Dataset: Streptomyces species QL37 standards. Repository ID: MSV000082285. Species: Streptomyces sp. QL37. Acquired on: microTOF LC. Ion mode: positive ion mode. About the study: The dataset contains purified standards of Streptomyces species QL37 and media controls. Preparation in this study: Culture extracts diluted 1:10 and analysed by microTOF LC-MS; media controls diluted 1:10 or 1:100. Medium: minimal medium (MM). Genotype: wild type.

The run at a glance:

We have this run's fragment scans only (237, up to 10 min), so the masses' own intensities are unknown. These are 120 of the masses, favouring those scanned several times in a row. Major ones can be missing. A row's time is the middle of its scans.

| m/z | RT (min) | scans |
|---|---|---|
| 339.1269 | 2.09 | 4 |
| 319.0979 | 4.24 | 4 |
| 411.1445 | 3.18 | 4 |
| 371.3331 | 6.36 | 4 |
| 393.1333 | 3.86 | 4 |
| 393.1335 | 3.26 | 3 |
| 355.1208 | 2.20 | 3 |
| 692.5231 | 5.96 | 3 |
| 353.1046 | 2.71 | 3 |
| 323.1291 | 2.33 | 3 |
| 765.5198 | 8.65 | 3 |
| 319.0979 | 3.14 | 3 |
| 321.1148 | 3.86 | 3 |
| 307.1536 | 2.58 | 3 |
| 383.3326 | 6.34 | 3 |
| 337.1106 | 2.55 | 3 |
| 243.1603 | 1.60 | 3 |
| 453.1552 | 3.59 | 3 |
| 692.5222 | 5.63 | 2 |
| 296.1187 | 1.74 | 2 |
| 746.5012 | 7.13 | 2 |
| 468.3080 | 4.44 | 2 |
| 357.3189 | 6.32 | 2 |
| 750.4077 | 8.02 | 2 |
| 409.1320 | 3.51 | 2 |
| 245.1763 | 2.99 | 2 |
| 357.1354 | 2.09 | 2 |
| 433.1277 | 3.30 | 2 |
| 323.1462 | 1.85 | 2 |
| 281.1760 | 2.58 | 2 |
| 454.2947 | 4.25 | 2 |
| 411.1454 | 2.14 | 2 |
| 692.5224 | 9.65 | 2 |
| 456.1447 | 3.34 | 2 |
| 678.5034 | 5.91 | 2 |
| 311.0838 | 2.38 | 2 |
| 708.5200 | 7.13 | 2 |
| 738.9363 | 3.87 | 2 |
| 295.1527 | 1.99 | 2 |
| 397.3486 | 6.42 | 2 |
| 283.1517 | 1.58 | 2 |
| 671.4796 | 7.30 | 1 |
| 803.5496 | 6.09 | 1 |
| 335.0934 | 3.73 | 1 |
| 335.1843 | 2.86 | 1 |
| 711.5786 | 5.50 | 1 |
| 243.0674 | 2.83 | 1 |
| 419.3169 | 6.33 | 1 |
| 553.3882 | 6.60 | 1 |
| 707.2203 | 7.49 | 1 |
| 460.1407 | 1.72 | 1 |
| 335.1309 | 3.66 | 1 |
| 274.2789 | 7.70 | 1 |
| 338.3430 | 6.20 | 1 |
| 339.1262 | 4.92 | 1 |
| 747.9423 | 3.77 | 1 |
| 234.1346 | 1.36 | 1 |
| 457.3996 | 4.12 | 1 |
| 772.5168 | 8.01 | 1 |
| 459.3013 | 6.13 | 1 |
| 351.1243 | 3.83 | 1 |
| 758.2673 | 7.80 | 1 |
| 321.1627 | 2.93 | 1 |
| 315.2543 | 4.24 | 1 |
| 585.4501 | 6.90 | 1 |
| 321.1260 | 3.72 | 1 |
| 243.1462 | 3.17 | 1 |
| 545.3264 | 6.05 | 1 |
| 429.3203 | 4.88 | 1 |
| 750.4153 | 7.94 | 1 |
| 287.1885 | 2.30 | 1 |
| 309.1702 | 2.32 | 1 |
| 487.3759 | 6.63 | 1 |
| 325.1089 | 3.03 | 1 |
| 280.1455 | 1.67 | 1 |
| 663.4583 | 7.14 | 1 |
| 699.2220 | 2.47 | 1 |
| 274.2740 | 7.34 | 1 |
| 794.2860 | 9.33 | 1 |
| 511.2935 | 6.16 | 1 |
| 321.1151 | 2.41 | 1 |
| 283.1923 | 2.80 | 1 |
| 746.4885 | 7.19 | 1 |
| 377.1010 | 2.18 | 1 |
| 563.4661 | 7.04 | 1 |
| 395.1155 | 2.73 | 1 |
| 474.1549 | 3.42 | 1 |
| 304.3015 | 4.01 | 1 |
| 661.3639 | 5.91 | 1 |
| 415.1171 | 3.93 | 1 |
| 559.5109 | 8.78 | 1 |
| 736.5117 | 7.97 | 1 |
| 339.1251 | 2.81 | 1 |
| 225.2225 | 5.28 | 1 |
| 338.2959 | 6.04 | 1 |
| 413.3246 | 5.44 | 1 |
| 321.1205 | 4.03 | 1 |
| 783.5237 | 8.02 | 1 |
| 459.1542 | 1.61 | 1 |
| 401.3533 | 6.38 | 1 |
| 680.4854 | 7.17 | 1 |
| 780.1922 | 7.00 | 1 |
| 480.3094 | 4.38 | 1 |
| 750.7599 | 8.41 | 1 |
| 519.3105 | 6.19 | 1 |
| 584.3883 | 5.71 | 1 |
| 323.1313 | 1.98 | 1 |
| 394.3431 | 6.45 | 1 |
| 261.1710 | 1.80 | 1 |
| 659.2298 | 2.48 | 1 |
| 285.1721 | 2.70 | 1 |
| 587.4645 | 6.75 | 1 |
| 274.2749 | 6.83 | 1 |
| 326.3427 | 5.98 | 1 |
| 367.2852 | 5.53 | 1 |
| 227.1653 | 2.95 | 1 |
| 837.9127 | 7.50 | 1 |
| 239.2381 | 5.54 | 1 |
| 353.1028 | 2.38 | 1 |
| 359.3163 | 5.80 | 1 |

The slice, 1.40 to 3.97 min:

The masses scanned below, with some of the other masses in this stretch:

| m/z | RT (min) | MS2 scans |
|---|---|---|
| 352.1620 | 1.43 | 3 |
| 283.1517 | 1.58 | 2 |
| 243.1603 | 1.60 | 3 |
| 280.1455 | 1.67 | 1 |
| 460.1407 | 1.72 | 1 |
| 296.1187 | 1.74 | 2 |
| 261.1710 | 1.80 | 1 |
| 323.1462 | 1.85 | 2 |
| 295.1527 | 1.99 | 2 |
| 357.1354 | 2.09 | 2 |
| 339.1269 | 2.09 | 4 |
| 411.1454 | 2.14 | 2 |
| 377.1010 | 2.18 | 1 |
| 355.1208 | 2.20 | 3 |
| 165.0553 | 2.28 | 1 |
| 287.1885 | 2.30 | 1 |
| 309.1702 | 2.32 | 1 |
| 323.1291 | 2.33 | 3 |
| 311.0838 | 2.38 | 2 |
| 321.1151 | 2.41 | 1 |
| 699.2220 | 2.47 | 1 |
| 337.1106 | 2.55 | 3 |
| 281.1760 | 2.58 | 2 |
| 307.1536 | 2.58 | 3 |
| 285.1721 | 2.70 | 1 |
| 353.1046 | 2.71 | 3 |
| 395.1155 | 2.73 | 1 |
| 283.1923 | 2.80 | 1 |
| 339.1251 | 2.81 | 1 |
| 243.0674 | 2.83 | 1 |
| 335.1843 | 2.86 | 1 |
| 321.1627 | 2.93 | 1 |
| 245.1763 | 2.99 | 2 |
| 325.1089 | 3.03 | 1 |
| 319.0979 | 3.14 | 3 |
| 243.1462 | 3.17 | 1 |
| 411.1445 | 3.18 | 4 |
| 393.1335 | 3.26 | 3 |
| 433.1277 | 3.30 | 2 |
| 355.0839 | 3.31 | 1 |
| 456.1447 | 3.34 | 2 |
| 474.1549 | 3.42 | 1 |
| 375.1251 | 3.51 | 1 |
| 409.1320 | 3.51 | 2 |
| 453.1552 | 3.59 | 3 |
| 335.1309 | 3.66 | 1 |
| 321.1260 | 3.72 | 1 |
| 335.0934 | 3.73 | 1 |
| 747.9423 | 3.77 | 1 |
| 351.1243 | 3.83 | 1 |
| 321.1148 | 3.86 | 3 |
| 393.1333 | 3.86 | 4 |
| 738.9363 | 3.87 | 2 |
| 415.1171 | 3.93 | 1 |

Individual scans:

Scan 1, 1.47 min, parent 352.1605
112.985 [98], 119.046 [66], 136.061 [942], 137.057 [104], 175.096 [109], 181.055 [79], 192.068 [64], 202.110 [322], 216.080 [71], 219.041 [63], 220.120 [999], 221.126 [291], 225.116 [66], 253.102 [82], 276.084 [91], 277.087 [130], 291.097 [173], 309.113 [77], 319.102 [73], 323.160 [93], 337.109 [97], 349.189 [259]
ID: [M+H]+ of C15H21N5O5; a weak lead is N-2-Hydroxycyclopentyladenosine, OCC1OC(n2cnc3c(NC4CCCC4O)ncnc32)C(O)C1O or something close to it. Estimated probability 0.58.
Candidates for C15H21N5O5 [M+H]+, with the chance of each: N-2-Hydroxycyclopentyladenosine, OCC1OC(n2cnc3c(NC4CCCC4O)ncnc32)C(O)C1O 23%; something else 77%
Peaks: 112.985 = C4HO4+; 119.046 = C3H7N2O3+; 137.057 = C3H9N2O4+; 175.096 = C8H15O4+; 219.041 = C10H7N2O4+; 220.120 = C10H14N5O+; 225.116 = C13H13N4+; 291.097 = C14H15N2O5+ loss of CH7N3

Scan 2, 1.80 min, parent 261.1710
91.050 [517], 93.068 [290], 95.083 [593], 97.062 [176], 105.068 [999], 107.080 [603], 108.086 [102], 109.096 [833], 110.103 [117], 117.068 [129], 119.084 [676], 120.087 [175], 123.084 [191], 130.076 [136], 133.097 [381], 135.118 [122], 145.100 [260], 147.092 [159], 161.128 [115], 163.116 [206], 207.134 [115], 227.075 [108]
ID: Low-mass fragments fit 135.118 C10H15+.

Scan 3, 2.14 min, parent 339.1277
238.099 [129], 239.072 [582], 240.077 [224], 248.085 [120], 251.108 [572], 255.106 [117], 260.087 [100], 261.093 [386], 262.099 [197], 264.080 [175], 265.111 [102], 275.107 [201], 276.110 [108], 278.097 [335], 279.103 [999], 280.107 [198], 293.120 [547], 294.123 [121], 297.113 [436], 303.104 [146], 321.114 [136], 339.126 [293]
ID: Ion C20H19O5+, likely [M+H]+ of C20H18O5; structure open. Estimated probability 0.92.
Candidates for C20H18O5 [M+H]+, with the chance of each: COc1cccc2c1C1Oc3ccc4c(c3C2O1)C(=O)CC(C)(O)C4 33%; COc1cccc2c1C1OC2C23OC12C=CC1=C3C(=O)CC(C)(O)C1 8%; 12-deoxo-12-hydroxy-8-O-methyltetrangomycin, COc1cccc2c1C(=O)c1ccc3c(c1C2O)C(=O)CC(C)(O)C3 7%; something else 52%
Peaks: 239.072 = C15H11O3+; 251.108 = C17H15O2+ loss of C3H4O3; 261.093 = C18H13O2+ loss of C2H6O3; 275.107 = C19H15O2+ loss of CH2O2 + H2O; 279.103 = C18H15O3+ loss of C2H4O2; 293.120 = C19H17O3+ loss of CH2O2; 297.113 = C18H17O4+ loss of C2H2O; 303.104 = C20H15O3+ loss of 2 H2O; 321.114 = C20H17O4+ loss of H2O; 339.126 = C20H19O5+ (precursor)

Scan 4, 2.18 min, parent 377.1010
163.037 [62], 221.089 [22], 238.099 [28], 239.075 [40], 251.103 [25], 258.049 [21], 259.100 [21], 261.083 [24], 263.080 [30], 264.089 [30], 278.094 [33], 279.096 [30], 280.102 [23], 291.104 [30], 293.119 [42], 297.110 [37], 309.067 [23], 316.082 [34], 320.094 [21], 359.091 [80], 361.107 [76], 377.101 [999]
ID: Composition C20H18NaO6+; not identified further. This ion alone may not settle the call.

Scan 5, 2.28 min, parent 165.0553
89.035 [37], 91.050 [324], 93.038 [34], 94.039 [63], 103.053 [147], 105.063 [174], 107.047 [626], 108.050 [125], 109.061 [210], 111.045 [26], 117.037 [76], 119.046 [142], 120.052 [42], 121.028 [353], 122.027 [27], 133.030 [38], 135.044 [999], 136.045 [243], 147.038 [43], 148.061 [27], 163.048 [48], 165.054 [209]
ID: Best ion formula, uncertain: C9H9O3+. A better scan would help confirm this.

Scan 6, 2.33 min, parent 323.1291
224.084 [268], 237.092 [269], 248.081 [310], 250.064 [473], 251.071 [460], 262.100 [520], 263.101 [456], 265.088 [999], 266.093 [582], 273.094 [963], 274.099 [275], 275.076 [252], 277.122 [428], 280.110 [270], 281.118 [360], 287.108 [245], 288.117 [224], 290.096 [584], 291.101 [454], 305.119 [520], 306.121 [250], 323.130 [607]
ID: Composition C20H19O4+; not identified further. Estimated probability 0.95.
Peaks: 237.092 = C16H13O2+ loss of C4H6O2; 251.071 = C16H11O3+ loss of C4H8O; 265.088 = C17H13O3+ loss of C3H6O; 273.094 = C19H13O2+; 277.122 = C19H17O2+ loss of CH2O2; 281.118 = C18H17O3+ loss of C2H2O; 287.108 = C20H15O2+ loss of 2 H2O; 291.101 = C19H15O3+ loss of CH4O; 305.119 = C20H17O3+ loss of H2O; 323.130 = C20H19O4+ (precursor)

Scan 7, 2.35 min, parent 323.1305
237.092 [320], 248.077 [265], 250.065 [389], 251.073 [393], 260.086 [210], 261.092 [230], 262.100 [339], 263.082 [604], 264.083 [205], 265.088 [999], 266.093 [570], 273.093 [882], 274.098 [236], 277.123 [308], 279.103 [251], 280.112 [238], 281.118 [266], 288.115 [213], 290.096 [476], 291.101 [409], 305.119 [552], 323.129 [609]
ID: Composition C20H19O4+; not identified further. Estimated probability 0.96.
Peaks: 237.092 = C16H13O2+ loss of C4H6O2; 251.073 = C16H11O3+ loss of C4H8O; 261.092 = C18H13O2+ loss of C2H6O2; 265.088 = C17H13O3+ loss of C3H6O; 273.093 = C19H13O2+; 277.123 = C19H17O2+ loss of CH2O2; 279.103 = C18H15O3+ loss of C2H4O; 281.118 = C18H17O3+ loss of C2H2O; 291.101 = C19H15O3+ loss of CH4O; 305.119 = C20H17O3+ loss of H2O; 323.129 = C20H19O4+ (precursor)

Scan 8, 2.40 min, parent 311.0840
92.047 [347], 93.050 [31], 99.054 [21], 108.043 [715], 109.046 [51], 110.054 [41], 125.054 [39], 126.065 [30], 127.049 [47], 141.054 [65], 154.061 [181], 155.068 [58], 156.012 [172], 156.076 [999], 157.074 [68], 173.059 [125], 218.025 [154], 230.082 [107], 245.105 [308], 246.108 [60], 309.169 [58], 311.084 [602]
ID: Putatively Sulfadimethoxine (C12H14N4O4S, [M+H]+): COc1cc(NS(=O)(=O)c2ccc(N)cc2)nc(OC)n1 The spectrum does not separate it from Sulfadoxine (COc1ncnc(NS(=O)(=O)c2ccc(N)cc2)c1OC).
Peaks: 99.054 = C4H7N2O+; 126.065 = C5H8N3O+; 127.049 = C5H7N2O2+; 141.054 = C7H9O3+; 154.061 = C6H8N3O2+; 156.012 = C6H6NO2S+; 156.076 = C6H10N3O2+; 245.105 = C12H13N4O2+ loss of H2O2S; 311.084 = C12H15N4O4S+ (precursor)

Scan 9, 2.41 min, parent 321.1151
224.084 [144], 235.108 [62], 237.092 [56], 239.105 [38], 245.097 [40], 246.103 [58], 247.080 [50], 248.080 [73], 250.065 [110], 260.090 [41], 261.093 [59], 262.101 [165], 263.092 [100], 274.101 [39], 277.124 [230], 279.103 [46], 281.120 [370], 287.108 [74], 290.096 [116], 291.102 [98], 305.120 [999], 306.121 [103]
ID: Best ion formula, uncertain: C20H17O4+. A better scan would help confirm this.

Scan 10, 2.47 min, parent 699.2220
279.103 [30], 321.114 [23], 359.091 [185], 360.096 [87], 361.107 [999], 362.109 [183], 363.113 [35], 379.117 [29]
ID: Formula candidates: C31H39O18+, score 0.20.

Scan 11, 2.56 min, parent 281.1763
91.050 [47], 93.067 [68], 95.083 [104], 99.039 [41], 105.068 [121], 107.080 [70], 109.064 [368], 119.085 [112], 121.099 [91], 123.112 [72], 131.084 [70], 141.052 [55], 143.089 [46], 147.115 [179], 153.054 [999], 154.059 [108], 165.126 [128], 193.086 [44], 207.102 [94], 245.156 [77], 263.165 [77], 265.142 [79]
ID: Ion C16H25O4+, likely [M+H]+ of C16H24O4; structure open. Estimated probability 0.90.
Candidates for C16H24O4 [M+H]+, with the chance of each: Myxostiolide, C=C1CC(CCCCCCC)OC2OC(=O)C(OC)=C12 15%; Fusarester D, CCC(CO)CC(C)C=C(C)c1cc(=O)cc(OC)o1 7%; something else 78%
Peaks: 105.068 = C8H9+; 109.064 = C7H9O+; 119.085 = C9H11+; 147.115 = C11H15+; 153.054 = C8H9O3+; 165.126 = C11H17O+; 193.086 = C11H13O3+ loss of C5H12O; 207.102 = C12H15O3+ loss of C4H10O; 245.156 = C16H21O2+ loss of 2 H2O; 263.165 = C16H23O3+ loss of H2O; 265.142 = C15H21O4+ loss of CH4

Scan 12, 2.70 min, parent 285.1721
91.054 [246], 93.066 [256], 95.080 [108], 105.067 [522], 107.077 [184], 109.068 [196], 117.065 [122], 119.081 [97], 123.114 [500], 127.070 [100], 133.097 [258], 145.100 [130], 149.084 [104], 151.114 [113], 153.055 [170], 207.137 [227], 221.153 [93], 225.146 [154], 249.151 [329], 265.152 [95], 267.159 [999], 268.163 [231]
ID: Ion C15H25O5+, likely [M+H]+ of C15H24O5; structure open. Much of the strong signal is not assigned to this ion.

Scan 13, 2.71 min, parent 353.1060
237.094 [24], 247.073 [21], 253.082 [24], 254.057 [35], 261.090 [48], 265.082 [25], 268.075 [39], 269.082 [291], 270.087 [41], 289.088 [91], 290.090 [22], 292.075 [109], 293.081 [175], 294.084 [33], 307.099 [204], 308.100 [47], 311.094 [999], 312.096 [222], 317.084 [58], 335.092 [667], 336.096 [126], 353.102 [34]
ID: [M+H]+ of C20H16O6: COc1cccc2c1C(=O)c1c(O)cc3c(c1C2=O)C(=O)CC(C)(O)C3, or an isomer much like it. Estimated probability 0.92. Class: Angucyclines.
Candidates for C20H16O6 [M+H]+, with the chance of each: COc1cccc2c1C(=O)c1c(O)cc3c(c1C2=O)C(=O)CC(C)(O)C3 46%; something else 54%
Peaks: 261.090 = C18H13O2+ loss of C2H4O4; 269.082 = C16H13O4+ loss of C4H4O2; 289.088 = C19H13O3+ loss of CH2O2 + H2O; 293.081 = C18H13O4+ loss of C2H4O2; 307.099 = C19H15O4+ loss of CH2O2; 311.094 = C18H15O5+ loss of C2H2O; 317.084 = C20H13O4+ loss of 2 H2O; 335.092 = C20H15O5+ loss of H2O; 353.102 = C20H17O6+ (precursor)

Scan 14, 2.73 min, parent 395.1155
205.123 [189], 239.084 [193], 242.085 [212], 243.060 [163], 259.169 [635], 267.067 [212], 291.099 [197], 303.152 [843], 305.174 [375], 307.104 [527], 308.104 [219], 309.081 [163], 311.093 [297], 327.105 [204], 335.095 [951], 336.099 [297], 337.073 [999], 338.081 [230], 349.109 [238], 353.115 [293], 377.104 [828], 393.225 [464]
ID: Best ion formula, uncertain: C22H19O7+.

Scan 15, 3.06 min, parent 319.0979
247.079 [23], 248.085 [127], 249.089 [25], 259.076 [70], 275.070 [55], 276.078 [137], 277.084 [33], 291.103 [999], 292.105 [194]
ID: Composition C20H15O4+; not identified further. Estimated probability 0.98.
Peaks: 259.076 = C18H11O2+ loss of C2H4O2; 275.070 = C18H11O3+ loss of C2H4O; 291.103 = C19H15O3+ loss of CO

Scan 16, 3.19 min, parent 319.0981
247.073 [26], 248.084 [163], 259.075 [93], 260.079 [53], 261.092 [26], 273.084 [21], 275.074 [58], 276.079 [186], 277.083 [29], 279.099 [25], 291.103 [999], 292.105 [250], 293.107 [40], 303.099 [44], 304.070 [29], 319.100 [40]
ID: Composition C20H15O4+; not identified further. Estimated probability 0.98.
Peaks: 259.075 = C18H11O2+ loss of C2H4O2; 291.103 = C19H15O3+ loss of CO

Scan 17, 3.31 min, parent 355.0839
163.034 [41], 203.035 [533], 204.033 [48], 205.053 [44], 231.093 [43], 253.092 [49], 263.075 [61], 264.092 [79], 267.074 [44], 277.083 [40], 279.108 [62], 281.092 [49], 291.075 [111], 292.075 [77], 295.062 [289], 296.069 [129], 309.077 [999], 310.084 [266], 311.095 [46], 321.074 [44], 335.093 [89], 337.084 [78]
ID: Ion C19H15O7+, likely [M+H]+ of C19H14O7; structure open. Estimated probability 0.75.
Peaks: 203.035 = C11H7O4+; 277.083 = C18H13O3+ loss of CH2O4; 295.062 = C17H11O5+ loss of C2H4O2; 309.077 = C18H13O5+ loss of CH2O2; 311.095 = C18H15O5+ loss of CO2

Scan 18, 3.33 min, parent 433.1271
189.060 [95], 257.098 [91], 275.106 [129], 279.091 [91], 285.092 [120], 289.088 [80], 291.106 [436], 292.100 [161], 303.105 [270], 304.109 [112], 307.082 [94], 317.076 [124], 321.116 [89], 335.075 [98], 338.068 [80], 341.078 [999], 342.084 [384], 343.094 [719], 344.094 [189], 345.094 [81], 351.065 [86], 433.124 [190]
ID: Formula candidates: C20H21N2O9+, score 0.19; C21H25N2O4S2+, score 0.10.

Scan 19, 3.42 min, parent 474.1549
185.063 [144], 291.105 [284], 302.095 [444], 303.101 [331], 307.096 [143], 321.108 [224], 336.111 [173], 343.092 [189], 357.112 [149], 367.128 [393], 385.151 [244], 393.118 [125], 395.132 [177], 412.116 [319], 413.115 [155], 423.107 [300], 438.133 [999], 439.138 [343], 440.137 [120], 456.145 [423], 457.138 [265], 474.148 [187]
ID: [M+H]+ of C27H23NO7; a weak lead is Lugdunomycin, COc1cccc2c1C(O)C13CC(O)CC1(C(=O)NC3=O)C21Oc2cc(C)cc3ccc(O)c1c23 or something close to it. Estimated probability 0.60.
Candidates for C27H23NO7 [M+H]+, with the chance of each: Lugdunomycin, COc1cccc2c1C(O)C13CC(O)CC1(C(=O)NC3=O)C21Oc2cc(C)cc3ccc(O)c1c23 39%; something else 61%
Peaks: 303.101 = C20H15O3+; 307.096 = C19H15O4+; 336.111 = C16H18NO7+; 357.112 = C23H17O4+; 395.132 = C26H19O4+ loss of CH5NO3; 412.116 = C25H18NO5+ loss of C2H6O2; 438.133 = C27H20NO5+ loss of 2 H2O; 456.145 = C27H22NO6+ loss of H2O

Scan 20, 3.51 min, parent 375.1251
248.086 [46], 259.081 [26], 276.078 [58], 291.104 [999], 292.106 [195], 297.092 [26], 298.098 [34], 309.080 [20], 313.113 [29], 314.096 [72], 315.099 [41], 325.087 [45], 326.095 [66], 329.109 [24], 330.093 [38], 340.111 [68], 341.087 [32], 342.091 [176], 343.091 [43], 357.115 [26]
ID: Formula candidates: C19H21FN2O3P+, score 0.33.

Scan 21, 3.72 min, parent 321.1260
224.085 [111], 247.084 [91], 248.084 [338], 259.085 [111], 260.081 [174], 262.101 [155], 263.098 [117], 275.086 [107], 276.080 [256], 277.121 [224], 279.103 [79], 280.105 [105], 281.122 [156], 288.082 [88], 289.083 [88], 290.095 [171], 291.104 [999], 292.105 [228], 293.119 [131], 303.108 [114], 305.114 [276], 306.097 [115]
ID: Formula candidates: C19H17N2O3+, score 0.56; C11H21N4O5S+, score 0.08. If right, neutral C19H16N2O3, [M+H]+. Under C19H17N2O3+: assigned product ions: 279.103 C18H15O3+, 259.085 C17H11N2O+, 247.084 C16H11N2O+.

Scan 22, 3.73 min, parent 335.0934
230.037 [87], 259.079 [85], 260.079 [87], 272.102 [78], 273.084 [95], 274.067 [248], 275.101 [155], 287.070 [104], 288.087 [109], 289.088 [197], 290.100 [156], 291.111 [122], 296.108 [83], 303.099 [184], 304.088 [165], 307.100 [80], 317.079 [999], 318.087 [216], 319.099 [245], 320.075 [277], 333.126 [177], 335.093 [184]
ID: Ion C20H15O5+, likely [M+H]+ of C20H14O5; structure open.

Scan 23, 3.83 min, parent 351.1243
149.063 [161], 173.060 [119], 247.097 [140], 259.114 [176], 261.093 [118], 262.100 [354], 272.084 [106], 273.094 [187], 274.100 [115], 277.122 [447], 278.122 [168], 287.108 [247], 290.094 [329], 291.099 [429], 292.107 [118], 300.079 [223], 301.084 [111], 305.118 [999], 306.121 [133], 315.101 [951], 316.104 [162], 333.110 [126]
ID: Ion C21H19O5+, likely [M+H]+ of C21H18O5; structure open. Estimated probability 0.85.
Peaks: 173.060 = C11H9O2+; 247.097 = C14H15O4+; 259.114 = C19H15O+ loss of C2H4O4; 261.093 = C18H13O2+ loss of C3H6O3; 273.094 = C19H13O2+ loss of C2H6O3; 277.122 = C19H17O2+ loss of C2H2O3; 287.108 = C20H15O2+ loss of CH2O2 + H2O; 291.099 = C19H15O3+ loss of C2H4O2; 305.118 = C20H17O3+ loss of CH2O2; 315.101 = C21H15O3+ loss of 2 H2O; 333.110 = C21H17O4+ loss of H2O

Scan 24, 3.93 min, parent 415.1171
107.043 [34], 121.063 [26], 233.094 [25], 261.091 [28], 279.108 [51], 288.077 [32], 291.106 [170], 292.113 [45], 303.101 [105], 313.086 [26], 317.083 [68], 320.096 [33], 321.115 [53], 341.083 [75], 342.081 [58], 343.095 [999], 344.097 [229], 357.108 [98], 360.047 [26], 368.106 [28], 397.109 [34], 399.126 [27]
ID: Best ion formula, uncertain: C23H20NaO6+. This ion alone may not settle the call. Estimated probability 0.73.
Peaks: 317.083 = C20H13O4+ loss of C3H7NaO2; 321.115 = C20H17O4+ loss of C3H3NaO2; 341.083 = C22H13O4+

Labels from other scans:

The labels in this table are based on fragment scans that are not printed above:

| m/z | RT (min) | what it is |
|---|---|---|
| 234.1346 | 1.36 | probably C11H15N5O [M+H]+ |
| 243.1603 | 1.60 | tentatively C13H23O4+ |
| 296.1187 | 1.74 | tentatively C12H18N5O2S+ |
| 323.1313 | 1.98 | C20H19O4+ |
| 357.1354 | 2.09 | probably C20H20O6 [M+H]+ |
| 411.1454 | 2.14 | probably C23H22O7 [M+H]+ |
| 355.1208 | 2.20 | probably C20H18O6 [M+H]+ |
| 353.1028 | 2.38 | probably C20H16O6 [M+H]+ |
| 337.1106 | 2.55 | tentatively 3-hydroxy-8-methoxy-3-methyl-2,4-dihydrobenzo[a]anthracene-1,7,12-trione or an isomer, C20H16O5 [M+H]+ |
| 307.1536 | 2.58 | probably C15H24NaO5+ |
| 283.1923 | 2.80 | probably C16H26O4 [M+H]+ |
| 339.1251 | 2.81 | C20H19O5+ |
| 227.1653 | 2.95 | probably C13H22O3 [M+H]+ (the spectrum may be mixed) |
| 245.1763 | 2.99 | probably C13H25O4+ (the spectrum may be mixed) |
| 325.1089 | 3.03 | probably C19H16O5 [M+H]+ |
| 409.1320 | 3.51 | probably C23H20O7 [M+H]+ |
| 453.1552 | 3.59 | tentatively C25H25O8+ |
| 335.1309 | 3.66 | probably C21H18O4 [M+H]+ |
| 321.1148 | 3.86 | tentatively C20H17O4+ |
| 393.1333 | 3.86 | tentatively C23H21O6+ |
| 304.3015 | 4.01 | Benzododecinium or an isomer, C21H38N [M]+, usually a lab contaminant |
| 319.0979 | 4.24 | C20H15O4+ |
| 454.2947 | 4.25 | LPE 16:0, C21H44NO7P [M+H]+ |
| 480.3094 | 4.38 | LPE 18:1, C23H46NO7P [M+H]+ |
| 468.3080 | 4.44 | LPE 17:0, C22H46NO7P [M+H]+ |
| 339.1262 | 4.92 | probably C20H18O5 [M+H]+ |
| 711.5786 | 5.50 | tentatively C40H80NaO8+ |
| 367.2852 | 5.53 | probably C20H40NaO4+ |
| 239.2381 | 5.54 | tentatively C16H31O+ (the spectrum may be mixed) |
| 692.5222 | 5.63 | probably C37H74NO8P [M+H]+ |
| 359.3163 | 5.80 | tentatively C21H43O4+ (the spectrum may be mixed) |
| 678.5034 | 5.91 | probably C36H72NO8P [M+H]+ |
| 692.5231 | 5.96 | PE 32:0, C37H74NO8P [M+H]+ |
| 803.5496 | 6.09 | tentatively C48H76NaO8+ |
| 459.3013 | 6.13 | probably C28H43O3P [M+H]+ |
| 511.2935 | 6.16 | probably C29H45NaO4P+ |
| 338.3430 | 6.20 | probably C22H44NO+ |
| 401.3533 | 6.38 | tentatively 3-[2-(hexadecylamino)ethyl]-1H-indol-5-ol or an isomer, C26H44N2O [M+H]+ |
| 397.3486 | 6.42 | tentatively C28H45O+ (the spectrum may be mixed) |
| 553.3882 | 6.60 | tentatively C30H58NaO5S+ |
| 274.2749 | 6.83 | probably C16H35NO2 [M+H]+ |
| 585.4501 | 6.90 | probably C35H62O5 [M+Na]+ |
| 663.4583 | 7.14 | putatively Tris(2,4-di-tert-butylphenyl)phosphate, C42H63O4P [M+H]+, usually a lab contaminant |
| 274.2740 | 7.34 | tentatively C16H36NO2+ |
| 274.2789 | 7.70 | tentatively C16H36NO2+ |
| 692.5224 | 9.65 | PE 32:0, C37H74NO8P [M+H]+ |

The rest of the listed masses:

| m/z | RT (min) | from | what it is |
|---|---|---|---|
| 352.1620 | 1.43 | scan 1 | tentatively N-2-Hydroxycyclopentyladenosine or an isomer, C15H21N5O5 [M+H]+ |
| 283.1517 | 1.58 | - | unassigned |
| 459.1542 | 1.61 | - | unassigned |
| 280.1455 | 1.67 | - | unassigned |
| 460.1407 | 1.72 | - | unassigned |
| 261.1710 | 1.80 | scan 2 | unassigned |
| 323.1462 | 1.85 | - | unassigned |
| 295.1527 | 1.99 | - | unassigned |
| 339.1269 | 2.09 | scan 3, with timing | probably [M+H-H2O]+ of the molecule that gives 357.1354 (C20H20O6) |
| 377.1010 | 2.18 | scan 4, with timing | probably [M+Na]+ of the molecule that gives 355.1208 (C20H18O6) |
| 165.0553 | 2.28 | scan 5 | tentatively C9H9O3+ |
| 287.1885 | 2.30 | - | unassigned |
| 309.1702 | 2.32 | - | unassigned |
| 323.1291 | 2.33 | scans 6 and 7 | C20H19O4+ |
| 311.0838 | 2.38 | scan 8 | putatively Sulfadimethoxine or an isomer, C12H14N4O4S [M+H]+, often an added standard |
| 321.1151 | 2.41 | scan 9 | tentatively C20H17O4+ |
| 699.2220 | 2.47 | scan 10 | unassigned |
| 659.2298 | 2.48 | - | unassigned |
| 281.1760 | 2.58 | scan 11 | probably C16H24O4 [M+H]+ |
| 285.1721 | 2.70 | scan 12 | probably C15H24O5 [M+H]+ (the spectrum may be mixed) |
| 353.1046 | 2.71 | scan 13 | COc1cccc2c1C(=O)c1c(O)cc3c(c1C2=O)C(=O)CC(C)(O)C3 or an isomer, C20H16O6 [M+H]+ |
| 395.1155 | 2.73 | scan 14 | tentatively C22H19O7+ |
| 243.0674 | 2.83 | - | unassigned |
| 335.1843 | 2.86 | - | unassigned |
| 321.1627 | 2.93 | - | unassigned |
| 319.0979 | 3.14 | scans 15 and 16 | C20H15O4+ |
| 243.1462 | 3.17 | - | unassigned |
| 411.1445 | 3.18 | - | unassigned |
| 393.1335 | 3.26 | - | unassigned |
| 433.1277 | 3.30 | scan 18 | unassigned |
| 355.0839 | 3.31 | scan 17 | probably C19H14O7 [M+H]+ |
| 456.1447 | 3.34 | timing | probably [M+H-H2O]+ of the molecule that gives 474.1549 (tentatively Lugdunomycin or an isomer) |
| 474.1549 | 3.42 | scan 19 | tentatively Lugdunomycin or an isomer, C27H23NO7 [M+H]+ |
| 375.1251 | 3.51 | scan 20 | unassigned |
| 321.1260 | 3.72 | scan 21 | unassigned |
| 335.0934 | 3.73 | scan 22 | probably C20H14O5 [M+H]+ |
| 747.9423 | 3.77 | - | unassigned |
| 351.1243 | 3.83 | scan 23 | probably C21H18O5 [M+H]+ |
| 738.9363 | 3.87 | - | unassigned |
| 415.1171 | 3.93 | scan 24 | tentatively C23H20NaO6+ |
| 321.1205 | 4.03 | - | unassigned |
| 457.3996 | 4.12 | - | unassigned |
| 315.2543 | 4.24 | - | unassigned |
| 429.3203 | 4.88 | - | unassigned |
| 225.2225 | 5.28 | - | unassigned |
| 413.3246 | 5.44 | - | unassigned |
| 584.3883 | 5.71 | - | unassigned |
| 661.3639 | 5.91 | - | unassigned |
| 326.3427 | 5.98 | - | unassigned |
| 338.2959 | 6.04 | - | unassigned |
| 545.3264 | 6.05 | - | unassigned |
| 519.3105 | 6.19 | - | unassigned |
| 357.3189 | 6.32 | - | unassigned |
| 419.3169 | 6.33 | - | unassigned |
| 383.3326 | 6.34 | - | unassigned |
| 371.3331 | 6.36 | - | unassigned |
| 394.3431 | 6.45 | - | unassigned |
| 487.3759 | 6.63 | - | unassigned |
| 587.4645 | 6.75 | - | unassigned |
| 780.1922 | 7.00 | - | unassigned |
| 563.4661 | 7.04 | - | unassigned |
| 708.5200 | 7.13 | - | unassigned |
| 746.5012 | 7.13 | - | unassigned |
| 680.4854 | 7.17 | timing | probably [M+NH4]+ of the molecule that gives 663.4583 (putatively Tris(2,4-di-tert-butylphenyl)phosphate), usually a lab contaminant |
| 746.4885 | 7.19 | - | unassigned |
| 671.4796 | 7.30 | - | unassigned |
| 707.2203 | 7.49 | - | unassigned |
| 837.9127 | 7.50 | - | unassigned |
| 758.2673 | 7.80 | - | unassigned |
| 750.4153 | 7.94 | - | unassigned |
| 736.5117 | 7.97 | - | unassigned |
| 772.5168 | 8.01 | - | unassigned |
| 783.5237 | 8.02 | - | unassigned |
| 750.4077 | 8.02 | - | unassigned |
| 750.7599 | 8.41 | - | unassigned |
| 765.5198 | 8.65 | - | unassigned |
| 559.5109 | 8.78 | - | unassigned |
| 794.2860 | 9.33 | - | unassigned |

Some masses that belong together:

- At 2.09 min, 2 masses probably come from one molecule, C20H20O6: 357.1354 [M+H]+ and 339.1269 [M+H-H2O]+.
- At 2.20 min, 2 masses probably come from one molecule, C20H18O6: 355.1208 [M+H]+ and 377.1010 [M+Na]+.
- At 3.42 min, 2 masses probably come from one molecule, tentatively Lugdunomycin or an isomer (C27H23NO7): 474.1549 [M+H]+ and 456.1447 [M+H-H2O]+.
- At 7.14 min, 2 masses probably come from one molecule, putatively Tris(2,4-di-tert-butylphenyl)phosphate (C42H63O4P), usually a lab contaminant: 663.4583 [M+H]+ and 680.4854 [M+NH4]+.